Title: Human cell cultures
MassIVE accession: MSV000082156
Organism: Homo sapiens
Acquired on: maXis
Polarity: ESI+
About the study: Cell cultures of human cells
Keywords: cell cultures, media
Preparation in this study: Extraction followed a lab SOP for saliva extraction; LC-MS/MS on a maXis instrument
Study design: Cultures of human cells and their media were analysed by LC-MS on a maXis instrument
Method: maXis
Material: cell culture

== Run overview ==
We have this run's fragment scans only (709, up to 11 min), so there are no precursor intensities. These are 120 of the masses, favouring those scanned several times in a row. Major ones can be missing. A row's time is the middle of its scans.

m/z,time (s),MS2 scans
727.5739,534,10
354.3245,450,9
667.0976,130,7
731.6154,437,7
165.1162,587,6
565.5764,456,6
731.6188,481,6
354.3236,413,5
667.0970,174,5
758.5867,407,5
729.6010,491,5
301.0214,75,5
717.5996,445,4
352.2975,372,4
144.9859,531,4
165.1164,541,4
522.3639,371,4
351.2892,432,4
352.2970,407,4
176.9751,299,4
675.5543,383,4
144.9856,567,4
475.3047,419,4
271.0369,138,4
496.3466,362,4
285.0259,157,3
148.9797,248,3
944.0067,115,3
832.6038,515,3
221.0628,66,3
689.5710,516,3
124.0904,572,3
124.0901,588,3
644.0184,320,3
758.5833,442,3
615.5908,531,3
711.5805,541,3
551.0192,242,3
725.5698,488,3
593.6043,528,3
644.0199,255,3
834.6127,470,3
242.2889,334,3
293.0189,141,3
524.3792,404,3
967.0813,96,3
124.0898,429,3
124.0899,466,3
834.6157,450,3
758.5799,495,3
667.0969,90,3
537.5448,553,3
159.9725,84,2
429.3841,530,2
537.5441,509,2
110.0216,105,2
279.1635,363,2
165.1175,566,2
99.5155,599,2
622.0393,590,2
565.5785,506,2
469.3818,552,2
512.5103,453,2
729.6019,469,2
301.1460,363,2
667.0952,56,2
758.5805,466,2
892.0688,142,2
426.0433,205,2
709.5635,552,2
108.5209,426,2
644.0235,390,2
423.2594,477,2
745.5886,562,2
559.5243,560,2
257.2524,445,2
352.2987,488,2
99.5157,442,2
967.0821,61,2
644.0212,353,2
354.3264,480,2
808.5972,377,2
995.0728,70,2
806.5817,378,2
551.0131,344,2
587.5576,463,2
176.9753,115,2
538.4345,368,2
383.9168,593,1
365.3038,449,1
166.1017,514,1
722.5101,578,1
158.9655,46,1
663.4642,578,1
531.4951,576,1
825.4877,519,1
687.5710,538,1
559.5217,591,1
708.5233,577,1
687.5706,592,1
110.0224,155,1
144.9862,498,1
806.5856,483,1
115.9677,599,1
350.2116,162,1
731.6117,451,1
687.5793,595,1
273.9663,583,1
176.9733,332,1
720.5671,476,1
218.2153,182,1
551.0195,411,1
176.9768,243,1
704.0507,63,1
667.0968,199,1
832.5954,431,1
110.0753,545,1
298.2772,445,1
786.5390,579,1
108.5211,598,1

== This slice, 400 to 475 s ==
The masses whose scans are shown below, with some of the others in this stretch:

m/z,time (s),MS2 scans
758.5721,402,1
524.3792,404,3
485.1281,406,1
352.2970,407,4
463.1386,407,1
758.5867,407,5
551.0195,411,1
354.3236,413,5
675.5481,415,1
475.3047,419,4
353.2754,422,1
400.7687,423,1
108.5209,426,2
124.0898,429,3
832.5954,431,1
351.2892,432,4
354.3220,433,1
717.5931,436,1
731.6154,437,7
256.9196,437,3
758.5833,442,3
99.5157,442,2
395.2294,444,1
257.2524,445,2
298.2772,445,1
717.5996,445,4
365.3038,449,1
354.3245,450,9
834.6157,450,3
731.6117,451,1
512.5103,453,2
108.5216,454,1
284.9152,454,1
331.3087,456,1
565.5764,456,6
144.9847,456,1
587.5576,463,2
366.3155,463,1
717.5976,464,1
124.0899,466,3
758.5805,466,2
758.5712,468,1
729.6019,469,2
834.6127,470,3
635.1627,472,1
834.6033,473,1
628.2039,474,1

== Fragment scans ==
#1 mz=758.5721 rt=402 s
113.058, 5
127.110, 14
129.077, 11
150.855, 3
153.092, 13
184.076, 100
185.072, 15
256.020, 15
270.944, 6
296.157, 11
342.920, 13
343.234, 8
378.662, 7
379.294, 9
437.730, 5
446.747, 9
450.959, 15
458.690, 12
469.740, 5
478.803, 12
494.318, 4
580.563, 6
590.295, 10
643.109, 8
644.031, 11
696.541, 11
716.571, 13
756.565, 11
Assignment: [M+H]+ of PC 34:2, C42H80NO8P (rule-based lipid annotation).
Peak formulas, by exact mass: m/z 153.092 C9H13O2+

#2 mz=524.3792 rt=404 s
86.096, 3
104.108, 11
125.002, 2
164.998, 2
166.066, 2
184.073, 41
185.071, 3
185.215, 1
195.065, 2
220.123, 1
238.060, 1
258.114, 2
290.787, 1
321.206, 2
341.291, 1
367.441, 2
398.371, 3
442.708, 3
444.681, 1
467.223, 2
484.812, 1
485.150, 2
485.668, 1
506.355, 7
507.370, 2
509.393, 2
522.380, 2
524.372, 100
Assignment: The ion is C26H55NO7P+. Class: Glycerophospholipids.
Peak formulas, by exact mass: m/z 524.372 C26H55NO7P+ precursor | m/z 195.065 C10H11O4+ | m/z 184.073 C5H15NO4P+ | m/z 166.066 C12H8N+ | m/z 125.002 C2H6O4P+ | m/z 104.108 C5H14NO+ | m/z 86.096 C5H12N+

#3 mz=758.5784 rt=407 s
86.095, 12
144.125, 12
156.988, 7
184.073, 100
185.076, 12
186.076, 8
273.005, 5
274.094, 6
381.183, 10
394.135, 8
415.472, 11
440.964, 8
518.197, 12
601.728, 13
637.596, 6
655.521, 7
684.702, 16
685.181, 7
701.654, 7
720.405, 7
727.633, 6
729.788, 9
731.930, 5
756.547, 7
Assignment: Lipid: PC 34:2 (C42H80NO8P, [M+H]+). Sum composition; the individual chains are not resolved.
Peak formulas, by exact mass: m/z 184.073 C5H15NO4P+ | m/z 86.095 C5H12N+

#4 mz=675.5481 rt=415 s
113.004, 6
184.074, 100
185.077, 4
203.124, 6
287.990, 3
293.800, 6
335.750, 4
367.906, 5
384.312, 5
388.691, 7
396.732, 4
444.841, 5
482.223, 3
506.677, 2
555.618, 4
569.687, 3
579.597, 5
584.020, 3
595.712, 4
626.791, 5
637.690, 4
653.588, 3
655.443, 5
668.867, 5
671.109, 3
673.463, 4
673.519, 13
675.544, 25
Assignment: SM 32:1;O2, C37H75N2O6P, [M+H]+; sphingomyelin by its class-specific fragments.
Peak formulas, by exact mass: m/z 675.544 C37H76N2O6P+ precursor | m/z 184.074 C5H15NO4P+

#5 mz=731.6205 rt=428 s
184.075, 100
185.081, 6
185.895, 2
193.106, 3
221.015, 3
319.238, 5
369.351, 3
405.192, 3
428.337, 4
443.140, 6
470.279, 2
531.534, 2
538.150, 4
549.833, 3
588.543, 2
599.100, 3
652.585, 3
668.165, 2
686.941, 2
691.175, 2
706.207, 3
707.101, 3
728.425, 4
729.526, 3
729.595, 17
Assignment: The ion is C41H84N2O6P+. Class: Sphingolipids.

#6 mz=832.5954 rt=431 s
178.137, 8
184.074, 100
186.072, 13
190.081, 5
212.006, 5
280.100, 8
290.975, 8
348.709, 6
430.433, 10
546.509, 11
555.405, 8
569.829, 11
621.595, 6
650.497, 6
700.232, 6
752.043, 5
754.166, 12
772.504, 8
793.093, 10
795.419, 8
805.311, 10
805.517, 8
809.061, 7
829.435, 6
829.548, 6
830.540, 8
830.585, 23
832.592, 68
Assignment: Fragments are those of a phosphatidylcholine. Mass fits PC 40:7, C48H82NO8P, as [M+H]+.
Peak formulas, by exact mass: m/z 621.595 C44H77O+ | m/z 280.100 C17H14NO3+ | m/z 184.074 C5H15NO4P+

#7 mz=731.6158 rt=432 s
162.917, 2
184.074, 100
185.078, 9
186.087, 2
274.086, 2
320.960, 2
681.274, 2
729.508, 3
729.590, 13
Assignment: The ion is C41H84N2O6P+. Class: Sphingolipids.
Peak formulas, by exact mass: m/z 184.074 C5H15NO4P+

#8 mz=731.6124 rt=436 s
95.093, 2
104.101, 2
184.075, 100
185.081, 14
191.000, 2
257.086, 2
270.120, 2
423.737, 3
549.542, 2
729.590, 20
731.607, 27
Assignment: Fragments are those of a sphingomyelin. Mass fits SM 36:1;O2, C41H83N2O6P, as [M+H]+. Sum composition; the individual chains are not resolved.

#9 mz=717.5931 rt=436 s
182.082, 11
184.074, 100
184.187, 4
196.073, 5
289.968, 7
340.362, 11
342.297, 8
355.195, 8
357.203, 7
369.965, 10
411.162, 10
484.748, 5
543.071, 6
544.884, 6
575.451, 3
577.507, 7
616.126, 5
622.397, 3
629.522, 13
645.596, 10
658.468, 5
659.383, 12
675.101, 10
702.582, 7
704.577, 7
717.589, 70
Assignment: Lipid: SM 35:1;O2 (C40H81N2O6P, [M+H]+). Only the total of carbons and double bonds is known.
Peak formulas, by exact mass: m/z 717.589 C40H82N2O6P+ precursor | m/z 645.596 C39H82O4P+ loss of CN2O2 | m/z 340.362 C22H46NO+ | m/z 196.073 C6H15NO4P+ | m/z 184.074 C5H15NO4P+ | m/z 182.082 C9H12NO3+

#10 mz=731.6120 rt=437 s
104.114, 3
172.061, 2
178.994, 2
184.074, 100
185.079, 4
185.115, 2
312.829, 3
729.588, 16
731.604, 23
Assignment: SM 36:1;O2, C41H83N2O6P, [M+H]+; sphingomyelin by its class-specific fragments.
Peak formulas, by exact mass: m/z 731.604 C41H84N2O6P+ precursor | m/z 184.074 C5H15NO4P+

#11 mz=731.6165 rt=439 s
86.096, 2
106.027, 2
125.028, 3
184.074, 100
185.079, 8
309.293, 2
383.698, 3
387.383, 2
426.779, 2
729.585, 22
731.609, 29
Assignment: The ion is C41H84N2O6P+. Class: Sphingolipids.
Peak formulas, by exact mass: m/z 731.609 C41H84N2O6P+ precursor | m/z 184.074 C5H15NO4P+

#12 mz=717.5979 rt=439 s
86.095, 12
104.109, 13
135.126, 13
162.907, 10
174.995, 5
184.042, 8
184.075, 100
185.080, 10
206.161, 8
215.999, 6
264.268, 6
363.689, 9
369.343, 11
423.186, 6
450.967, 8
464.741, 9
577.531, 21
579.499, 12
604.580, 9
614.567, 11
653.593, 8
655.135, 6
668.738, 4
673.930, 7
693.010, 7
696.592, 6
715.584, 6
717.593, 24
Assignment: [M+H]+ of SM 35:1;O2, C40H81N2O6P (rule-based lipid annotation).
Peak formulas, by exact mass: m/z 717.593 C40H82N2O6P+ precursor | m/z 614.567 C37H77NO3P+ | m/z 604.580 C36H79NO3P+ | m/z 264.268 C18H34N+ | m/z 104.109 C5H14NO+

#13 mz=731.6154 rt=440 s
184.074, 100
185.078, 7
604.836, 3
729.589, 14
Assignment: sphingomyelin; SM 36:1;O2; C41H83N2O6P; [M+H]+.
Peak formulas, by exact mass: m/z 184.074 C5H15NO4P+

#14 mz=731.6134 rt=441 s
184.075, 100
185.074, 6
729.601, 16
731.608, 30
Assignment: [M+H]+ of SM 36:1;O2, C41H83N2O6P (rule-based lipid annotation).

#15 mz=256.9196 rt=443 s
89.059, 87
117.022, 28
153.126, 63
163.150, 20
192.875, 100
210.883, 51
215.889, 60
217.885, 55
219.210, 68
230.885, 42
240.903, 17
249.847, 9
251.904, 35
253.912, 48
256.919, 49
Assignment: Unknown.

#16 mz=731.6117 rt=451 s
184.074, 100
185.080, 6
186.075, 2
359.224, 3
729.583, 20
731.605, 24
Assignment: [M+H]+ of SM 36:1;O2, C41H83N2O6P (rule-based lipid annotation).
Peak formulas, by exact mass: m/z 731.605 C41H84N2O6P+ precursor | m/z 184.074 C5H15NO4P+

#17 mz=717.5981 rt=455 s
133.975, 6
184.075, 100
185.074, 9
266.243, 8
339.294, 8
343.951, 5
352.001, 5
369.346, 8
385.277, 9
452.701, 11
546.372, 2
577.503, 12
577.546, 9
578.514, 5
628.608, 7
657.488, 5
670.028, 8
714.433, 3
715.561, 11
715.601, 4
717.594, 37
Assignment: sphingomyelin; SM 35:1;O2; C40H81N2O6P; [M+H]+.
Peak formulas, by exact mass: m/z 717.594 C40H82N2O6P+ precursor | m/z 369.346 C22H45N2O2+

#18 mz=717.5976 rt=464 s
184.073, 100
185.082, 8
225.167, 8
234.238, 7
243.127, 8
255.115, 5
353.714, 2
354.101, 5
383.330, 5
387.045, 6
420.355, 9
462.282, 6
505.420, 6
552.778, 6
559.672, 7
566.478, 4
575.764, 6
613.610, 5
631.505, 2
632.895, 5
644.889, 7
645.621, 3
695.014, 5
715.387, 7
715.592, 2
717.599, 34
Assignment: sphingomyelin; SM 35:1;O2; C40H81N2O6P; [M+H]+.
Peak formulas, by exact mass: m/z 225.167 C17H21+ | m/z 184.073 C5H15NO4P+

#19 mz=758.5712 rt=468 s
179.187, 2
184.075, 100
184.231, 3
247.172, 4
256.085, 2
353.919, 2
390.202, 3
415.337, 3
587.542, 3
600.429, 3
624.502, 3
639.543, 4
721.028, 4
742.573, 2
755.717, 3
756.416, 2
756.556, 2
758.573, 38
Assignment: Lipid: PC 34:2 (C42H80NO8P, [M+H]+). Sum composition; the individual chains are not resolved.

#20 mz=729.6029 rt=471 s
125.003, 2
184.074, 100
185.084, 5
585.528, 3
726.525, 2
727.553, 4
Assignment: [M+H]+ of SM 36:2;O2, C41H81N2O6P.
Peak formulas, by exact mass: m/z 184.074 C5H15NO4P+

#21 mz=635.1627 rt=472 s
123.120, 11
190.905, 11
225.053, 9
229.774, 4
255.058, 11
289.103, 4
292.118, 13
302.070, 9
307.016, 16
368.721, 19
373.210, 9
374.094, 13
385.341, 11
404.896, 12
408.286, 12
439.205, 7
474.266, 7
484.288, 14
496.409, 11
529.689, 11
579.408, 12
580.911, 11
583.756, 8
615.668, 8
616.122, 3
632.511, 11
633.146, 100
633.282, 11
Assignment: Ion formula probably C27H32NaO16+.

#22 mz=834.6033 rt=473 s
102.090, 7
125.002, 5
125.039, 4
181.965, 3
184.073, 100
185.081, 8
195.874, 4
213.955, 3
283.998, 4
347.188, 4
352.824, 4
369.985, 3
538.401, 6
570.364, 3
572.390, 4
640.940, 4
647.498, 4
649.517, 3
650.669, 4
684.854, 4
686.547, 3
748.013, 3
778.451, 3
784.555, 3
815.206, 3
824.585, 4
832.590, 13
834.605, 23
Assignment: Fragments are those of a phosphatidylcholine. Mass fits PC 40:6, C48H84NO8P, as [M+H]+.
Peak formulas, by exact mass: m/z 834.605 C48H85NO8P+ precursor | m/z 650.669 C46H84N+ | m/z 572.390 C34H55NO4P+ | m/z 538.401 C31H57NO4P+ | m/z 185.081 C9H13O4+ | m/z 184.073 C5H15NO4P+ | m/z 125.002 C2H6O4P+

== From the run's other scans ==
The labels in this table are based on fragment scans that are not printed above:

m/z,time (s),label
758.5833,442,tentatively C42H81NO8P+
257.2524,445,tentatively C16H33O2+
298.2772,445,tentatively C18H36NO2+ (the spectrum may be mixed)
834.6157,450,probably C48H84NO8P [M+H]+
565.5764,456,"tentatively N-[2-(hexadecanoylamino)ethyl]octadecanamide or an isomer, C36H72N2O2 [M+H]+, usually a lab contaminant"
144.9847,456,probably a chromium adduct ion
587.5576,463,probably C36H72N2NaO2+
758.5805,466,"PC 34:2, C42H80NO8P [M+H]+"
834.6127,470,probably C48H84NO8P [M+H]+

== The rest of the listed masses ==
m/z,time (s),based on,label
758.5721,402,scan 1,"PC 34:2, C42H80NO8P [M+H]+"
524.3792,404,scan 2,C26H55NO7P+
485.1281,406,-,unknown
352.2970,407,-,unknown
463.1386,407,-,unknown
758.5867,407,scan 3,"PC 34:2, C42H80NO8P [M+H]+"
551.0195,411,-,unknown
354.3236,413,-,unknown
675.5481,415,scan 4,"SM 32:1;O2, C37H75N2O6P [M+H]+"
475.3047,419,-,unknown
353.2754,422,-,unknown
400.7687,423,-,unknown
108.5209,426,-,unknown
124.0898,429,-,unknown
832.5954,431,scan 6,"PC 40:7, C48H82NO8P [M+H]+"
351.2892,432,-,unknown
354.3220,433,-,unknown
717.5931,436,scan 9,"SM 35:1;O2, C40H81N2O6P [M+H]+"
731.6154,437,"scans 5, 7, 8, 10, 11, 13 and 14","SM 36:1;O2, C41H83N2O6P [M+H]+"
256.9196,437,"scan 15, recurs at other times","unknown (perhaps background, or a peak's tail)"
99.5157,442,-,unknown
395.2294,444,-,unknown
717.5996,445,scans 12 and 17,"SM 35:1;O2, C40H81N2O6P [M+H]+"
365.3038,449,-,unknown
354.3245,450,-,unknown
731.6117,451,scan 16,"SM 36:1;O2, C41H83N2O6P [M+H]+"
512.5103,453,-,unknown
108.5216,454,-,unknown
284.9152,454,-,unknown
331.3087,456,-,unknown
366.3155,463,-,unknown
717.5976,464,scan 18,"SM 35:1;O2, C40H81N2O6P [M+H]+"
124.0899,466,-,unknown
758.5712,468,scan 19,"PC 34:2, C42H80NO8P [M+H]+"
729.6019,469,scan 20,"SM 36:2;O2, C41H81N2O6P [M+H]+"
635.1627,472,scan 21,tentatively C27H32NaO16+
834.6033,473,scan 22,"PC 40:6, C48H84NO8P [M+H]+"
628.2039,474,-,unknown